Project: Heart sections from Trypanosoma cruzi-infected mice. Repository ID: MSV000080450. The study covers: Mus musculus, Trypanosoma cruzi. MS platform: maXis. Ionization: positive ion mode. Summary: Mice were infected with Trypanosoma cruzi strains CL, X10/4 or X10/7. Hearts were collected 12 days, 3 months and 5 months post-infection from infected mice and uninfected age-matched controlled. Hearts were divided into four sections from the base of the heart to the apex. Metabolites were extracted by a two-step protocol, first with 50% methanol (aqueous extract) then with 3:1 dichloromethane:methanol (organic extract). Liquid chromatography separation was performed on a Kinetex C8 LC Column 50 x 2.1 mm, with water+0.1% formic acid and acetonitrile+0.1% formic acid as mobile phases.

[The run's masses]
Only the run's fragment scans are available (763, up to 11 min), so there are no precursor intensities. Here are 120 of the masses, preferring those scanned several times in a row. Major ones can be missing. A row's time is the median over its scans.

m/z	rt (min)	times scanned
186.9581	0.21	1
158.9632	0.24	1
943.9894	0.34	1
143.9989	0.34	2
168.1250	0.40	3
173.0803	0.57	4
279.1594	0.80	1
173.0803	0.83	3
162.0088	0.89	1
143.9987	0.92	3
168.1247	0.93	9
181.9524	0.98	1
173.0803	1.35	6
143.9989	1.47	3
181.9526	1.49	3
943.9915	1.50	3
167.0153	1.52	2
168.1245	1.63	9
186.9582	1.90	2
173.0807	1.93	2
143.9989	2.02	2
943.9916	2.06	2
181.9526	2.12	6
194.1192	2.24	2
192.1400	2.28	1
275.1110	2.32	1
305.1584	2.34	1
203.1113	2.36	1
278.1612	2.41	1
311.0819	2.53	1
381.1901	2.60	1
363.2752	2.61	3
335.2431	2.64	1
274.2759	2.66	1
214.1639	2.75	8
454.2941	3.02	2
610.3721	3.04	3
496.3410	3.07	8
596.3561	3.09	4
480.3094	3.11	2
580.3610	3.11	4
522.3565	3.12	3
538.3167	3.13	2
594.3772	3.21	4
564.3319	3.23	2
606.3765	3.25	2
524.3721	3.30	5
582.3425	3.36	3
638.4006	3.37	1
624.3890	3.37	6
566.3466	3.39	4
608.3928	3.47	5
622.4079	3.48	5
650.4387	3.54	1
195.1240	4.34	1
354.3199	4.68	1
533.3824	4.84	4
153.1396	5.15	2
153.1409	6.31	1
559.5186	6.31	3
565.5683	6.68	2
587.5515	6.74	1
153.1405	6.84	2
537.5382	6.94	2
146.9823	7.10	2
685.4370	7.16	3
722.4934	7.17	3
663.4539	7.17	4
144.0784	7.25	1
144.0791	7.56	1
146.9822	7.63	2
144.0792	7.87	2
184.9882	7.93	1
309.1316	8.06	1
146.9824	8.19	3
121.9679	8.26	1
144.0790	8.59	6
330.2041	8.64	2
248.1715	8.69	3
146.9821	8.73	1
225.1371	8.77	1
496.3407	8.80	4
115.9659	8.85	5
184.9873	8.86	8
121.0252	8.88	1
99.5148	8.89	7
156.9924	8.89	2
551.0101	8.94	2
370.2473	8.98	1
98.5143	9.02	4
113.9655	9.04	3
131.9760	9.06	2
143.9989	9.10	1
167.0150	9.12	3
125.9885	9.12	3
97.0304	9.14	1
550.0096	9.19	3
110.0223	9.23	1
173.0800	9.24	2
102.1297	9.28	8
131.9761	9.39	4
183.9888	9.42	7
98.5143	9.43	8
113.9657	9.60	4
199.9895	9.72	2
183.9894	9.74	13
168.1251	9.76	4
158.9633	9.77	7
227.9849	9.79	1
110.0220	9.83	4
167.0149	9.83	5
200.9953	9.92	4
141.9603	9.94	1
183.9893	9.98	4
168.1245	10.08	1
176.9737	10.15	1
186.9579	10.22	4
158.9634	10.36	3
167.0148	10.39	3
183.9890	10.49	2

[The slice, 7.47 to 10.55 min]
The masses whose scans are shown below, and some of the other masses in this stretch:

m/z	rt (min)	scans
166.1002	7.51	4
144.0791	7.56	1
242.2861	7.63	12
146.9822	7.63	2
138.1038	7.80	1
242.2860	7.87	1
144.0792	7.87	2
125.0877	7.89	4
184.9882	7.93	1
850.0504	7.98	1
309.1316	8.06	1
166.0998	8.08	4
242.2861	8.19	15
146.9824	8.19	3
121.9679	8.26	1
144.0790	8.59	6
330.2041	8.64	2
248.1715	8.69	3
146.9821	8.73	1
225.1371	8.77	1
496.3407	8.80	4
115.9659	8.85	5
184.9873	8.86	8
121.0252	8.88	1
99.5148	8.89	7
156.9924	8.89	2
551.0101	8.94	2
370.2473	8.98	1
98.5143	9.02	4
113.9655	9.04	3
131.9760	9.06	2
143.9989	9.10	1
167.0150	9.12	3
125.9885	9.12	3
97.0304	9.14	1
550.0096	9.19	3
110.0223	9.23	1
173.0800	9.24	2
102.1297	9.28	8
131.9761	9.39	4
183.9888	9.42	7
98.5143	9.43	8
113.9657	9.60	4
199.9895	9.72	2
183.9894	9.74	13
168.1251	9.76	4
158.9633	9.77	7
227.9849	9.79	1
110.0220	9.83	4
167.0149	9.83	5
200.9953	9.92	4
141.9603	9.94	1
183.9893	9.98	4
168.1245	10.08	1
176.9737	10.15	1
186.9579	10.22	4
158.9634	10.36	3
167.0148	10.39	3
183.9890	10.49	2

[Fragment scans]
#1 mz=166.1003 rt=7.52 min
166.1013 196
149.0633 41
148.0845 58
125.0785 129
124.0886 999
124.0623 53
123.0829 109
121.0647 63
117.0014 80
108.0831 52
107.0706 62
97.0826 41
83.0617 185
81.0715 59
Mass differences fit C2H2O to 124.0886. No formula scored well. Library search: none.

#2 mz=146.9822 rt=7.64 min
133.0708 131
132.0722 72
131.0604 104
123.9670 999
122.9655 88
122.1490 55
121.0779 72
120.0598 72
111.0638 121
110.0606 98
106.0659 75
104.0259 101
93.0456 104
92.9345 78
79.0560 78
Likely inorganic or metal-containing ion. This scan alone may not settle the call.

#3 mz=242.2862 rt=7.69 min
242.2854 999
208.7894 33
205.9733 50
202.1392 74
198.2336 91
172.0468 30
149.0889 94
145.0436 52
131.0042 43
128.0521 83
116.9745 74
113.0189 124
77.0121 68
Ion formula probably C16H36N+. This scan alone may not settle the call.

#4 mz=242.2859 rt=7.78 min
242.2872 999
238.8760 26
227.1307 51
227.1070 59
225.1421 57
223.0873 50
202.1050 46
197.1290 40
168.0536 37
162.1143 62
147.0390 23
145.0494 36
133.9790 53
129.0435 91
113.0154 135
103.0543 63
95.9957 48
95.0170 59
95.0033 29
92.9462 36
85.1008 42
Ion formula probably C16H36N+. This scan alone may not settle the call.

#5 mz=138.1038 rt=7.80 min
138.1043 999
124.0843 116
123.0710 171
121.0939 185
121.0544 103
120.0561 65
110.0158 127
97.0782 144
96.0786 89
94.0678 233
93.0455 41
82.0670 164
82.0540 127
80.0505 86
Ion formula probably C7H12N3+. This scan alone may not settle the call.

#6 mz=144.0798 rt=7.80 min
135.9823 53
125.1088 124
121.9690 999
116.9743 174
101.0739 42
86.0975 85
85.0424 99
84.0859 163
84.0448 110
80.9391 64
No formula scored well. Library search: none.

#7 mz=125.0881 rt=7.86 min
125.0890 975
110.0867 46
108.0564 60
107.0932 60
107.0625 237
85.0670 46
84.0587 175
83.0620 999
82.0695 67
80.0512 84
No formula scored well. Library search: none.

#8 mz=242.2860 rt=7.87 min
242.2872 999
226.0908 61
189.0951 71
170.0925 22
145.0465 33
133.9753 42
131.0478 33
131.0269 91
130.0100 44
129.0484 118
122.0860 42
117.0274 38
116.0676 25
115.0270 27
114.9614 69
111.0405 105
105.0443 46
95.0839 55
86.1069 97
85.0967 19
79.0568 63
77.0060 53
Ion formula probably C16H36N+. This scan alone may not settle the call.

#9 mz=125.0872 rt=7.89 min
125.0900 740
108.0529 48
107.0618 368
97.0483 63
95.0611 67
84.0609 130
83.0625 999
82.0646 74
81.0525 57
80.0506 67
No formula scored well. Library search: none.

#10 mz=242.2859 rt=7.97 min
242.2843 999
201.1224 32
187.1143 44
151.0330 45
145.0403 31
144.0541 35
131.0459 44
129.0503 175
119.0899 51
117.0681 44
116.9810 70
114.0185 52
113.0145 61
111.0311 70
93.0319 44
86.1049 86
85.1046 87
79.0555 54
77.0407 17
Ion formula probably C16H36N+. This scan alone may not settle the call.

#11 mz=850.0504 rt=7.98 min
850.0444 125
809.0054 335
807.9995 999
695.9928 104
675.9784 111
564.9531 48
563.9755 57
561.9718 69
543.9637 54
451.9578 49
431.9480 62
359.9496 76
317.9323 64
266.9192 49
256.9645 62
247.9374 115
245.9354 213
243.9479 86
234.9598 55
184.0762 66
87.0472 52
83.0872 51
Mass differences fit C3H6 to 807.9995. No formula scored well. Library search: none.

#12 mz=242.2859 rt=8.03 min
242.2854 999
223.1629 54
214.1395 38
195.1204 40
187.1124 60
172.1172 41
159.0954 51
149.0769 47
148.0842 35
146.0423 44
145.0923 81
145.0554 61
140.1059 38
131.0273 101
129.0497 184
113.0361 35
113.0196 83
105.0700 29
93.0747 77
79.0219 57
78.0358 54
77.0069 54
The ion is C16H36N+. This scan alone may not settle the call.

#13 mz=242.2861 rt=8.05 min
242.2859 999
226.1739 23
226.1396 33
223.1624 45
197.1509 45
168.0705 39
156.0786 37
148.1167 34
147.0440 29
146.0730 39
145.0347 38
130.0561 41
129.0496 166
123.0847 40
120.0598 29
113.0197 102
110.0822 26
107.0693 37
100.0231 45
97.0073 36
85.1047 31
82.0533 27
Ion formula probably C16H36N+. This scan alone may not settle the call.

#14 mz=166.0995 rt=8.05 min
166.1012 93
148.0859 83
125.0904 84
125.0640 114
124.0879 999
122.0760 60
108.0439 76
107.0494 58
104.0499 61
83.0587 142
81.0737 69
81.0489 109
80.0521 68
C8H12N3O+; most likely C8H11N3O as [M+H]+. No structure assigned. This scan alone may not settle the call.
Peak assignments:
104.0499 C7H6N+ loss of CH6N2O
107.0494 C7H7O+ loss of CH5N3
108.0439 C6H6NO+ loss of C2H6N2
124.0879 C6H10N3+ loss of C2H2O
148.0859 C8H10N3+ loss of H2O

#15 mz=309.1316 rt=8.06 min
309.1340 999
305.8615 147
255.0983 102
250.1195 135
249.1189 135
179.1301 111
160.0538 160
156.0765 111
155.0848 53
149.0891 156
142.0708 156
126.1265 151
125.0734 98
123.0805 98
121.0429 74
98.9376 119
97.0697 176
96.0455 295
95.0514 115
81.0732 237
Mass differences fit 3 H2O to 255.0983. No formula scored well. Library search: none.

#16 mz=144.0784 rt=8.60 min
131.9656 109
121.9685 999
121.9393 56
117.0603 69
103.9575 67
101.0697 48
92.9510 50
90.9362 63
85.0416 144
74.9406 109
Ion formula probably C5H10N3O2+. This scan alone may not settle the call. Much of the strong signal is not assigned to this ion.

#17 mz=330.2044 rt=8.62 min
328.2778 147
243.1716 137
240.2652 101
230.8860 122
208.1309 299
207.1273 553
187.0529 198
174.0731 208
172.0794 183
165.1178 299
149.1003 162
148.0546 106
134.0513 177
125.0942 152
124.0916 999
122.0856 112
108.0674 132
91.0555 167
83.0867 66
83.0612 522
No formula scored well. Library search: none.

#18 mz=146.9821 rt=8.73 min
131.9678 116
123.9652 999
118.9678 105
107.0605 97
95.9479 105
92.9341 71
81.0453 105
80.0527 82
Likely inorganic or metal-containing ion. This scan alone may not settle the call.

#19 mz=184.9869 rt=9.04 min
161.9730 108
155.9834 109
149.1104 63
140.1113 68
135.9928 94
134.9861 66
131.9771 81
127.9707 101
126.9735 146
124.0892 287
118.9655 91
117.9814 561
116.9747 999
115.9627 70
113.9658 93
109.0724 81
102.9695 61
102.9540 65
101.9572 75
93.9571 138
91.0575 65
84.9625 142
Likely inorganic or metal-containing ion. This scan alone may not settle the call.

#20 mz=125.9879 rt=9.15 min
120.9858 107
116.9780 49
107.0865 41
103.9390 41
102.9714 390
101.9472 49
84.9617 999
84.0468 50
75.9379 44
Reads as iron adduct ion (FeC3H6N2+). This scan alone may not settle the call.

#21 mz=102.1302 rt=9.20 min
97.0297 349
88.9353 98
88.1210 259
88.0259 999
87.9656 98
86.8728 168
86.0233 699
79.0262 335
No formula scored well. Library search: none.

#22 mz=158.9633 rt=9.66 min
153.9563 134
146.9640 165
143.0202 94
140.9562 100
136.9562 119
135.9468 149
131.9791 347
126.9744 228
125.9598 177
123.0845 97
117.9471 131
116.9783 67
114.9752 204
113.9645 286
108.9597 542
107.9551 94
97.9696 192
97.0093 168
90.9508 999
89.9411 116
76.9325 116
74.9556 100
Likely salt cluster ion.

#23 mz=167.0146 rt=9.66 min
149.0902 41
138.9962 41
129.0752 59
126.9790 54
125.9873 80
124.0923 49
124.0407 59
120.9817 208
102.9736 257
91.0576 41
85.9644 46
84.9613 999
Likely inorganic or metal-containing ion.

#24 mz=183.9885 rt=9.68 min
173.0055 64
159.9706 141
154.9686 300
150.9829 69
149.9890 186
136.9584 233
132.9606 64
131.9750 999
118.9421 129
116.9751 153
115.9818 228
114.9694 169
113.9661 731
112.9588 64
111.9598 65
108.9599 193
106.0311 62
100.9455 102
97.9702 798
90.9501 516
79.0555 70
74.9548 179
Likely inorganic or metal-containing ion.

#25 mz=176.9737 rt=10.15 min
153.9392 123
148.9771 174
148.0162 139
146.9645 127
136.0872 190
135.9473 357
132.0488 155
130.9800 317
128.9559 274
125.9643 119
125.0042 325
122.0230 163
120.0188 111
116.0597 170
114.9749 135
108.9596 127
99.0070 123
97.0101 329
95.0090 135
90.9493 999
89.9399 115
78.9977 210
Likely inorganic or metal-containing ion. This scan alone may not settle the call.

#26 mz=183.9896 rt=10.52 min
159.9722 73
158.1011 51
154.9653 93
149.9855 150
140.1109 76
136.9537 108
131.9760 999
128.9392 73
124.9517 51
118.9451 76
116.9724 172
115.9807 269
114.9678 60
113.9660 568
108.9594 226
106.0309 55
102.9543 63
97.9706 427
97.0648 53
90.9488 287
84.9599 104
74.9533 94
Likely inorganic or metal-containing ion.

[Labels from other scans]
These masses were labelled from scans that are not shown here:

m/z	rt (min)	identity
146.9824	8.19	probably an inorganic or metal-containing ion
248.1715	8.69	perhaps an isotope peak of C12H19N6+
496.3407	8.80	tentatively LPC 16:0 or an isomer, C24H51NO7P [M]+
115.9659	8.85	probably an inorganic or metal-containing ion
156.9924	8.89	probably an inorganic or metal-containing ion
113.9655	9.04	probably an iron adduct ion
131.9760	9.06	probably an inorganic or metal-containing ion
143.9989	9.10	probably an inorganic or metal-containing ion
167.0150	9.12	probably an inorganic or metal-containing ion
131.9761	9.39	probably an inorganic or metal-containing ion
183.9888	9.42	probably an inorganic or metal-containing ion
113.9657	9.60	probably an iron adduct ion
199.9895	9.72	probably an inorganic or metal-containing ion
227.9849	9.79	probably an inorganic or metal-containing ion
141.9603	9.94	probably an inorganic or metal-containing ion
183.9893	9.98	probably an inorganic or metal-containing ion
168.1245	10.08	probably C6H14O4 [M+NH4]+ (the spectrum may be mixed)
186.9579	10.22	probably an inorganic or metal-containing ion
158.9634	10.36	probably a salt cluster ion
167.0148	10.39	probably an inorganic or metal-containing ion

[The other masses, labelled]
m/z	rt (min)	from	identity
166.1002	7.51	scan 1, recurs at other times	unassigned (perhaps background, or a peak's tail)
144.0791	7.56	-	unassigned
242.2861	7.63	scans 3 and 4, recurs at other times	tentatively C16H36N+ (perhaps background, or a peak's tail)
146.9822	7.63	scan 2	probably an inorganic or metal-containing ion
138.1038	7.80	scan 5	tentatively C7H12N3+
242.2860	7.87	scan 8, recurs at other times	tentatively C16H36N+ (perhaps background, or a peak's tail)
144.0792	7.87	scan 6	unassigned
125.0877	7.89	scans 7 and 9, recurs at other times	unassigned (perhaps background, or a peak's tail)
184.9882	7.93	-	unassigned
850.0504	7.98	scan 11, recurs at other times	unassigned (perhaps background, or a peak's tail)
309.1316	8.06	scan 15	unassigned
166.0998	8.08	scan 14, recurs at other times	probably C8H11N3O [M+H]+ (perhaps background, or a peak's tail)
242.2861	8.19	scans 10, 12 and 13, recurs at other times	tentatively C16H36N+ (perhaps background, or a peak's tail)
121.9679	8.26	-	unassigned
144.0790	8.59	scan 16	tentatively C5H10N3O2+ (the spectrum may be mixed)
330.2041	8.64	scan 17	unassigned
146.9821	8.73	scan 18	probably an inorganic or metal-containing ion
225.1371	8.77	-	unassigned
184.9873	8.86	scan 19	probably an inorganic or metal-containing ion
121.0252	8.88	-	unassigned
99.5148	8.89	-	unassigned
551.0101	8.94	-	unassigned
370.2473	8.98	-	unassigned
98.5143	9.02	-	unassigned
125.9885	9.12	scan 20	probably an iron adduct ion
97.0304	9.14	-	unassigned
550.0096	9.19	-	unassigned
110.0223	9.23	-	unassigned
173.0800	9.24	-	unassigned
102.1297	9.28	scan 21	unassigned
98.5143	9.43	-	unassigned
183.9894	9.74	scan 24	probably an inorganic or metal-containing ion
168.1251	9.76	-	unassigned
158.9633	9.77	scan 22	probably a salt cluster ion
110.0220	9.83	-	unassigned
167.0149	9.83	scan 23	probably an inorganic or metal-containing ion
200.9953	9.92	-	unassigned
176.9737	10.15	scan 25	probably an inorganic or metal-containing ion
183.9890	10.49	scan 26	probably an inorganic or metal-containing ion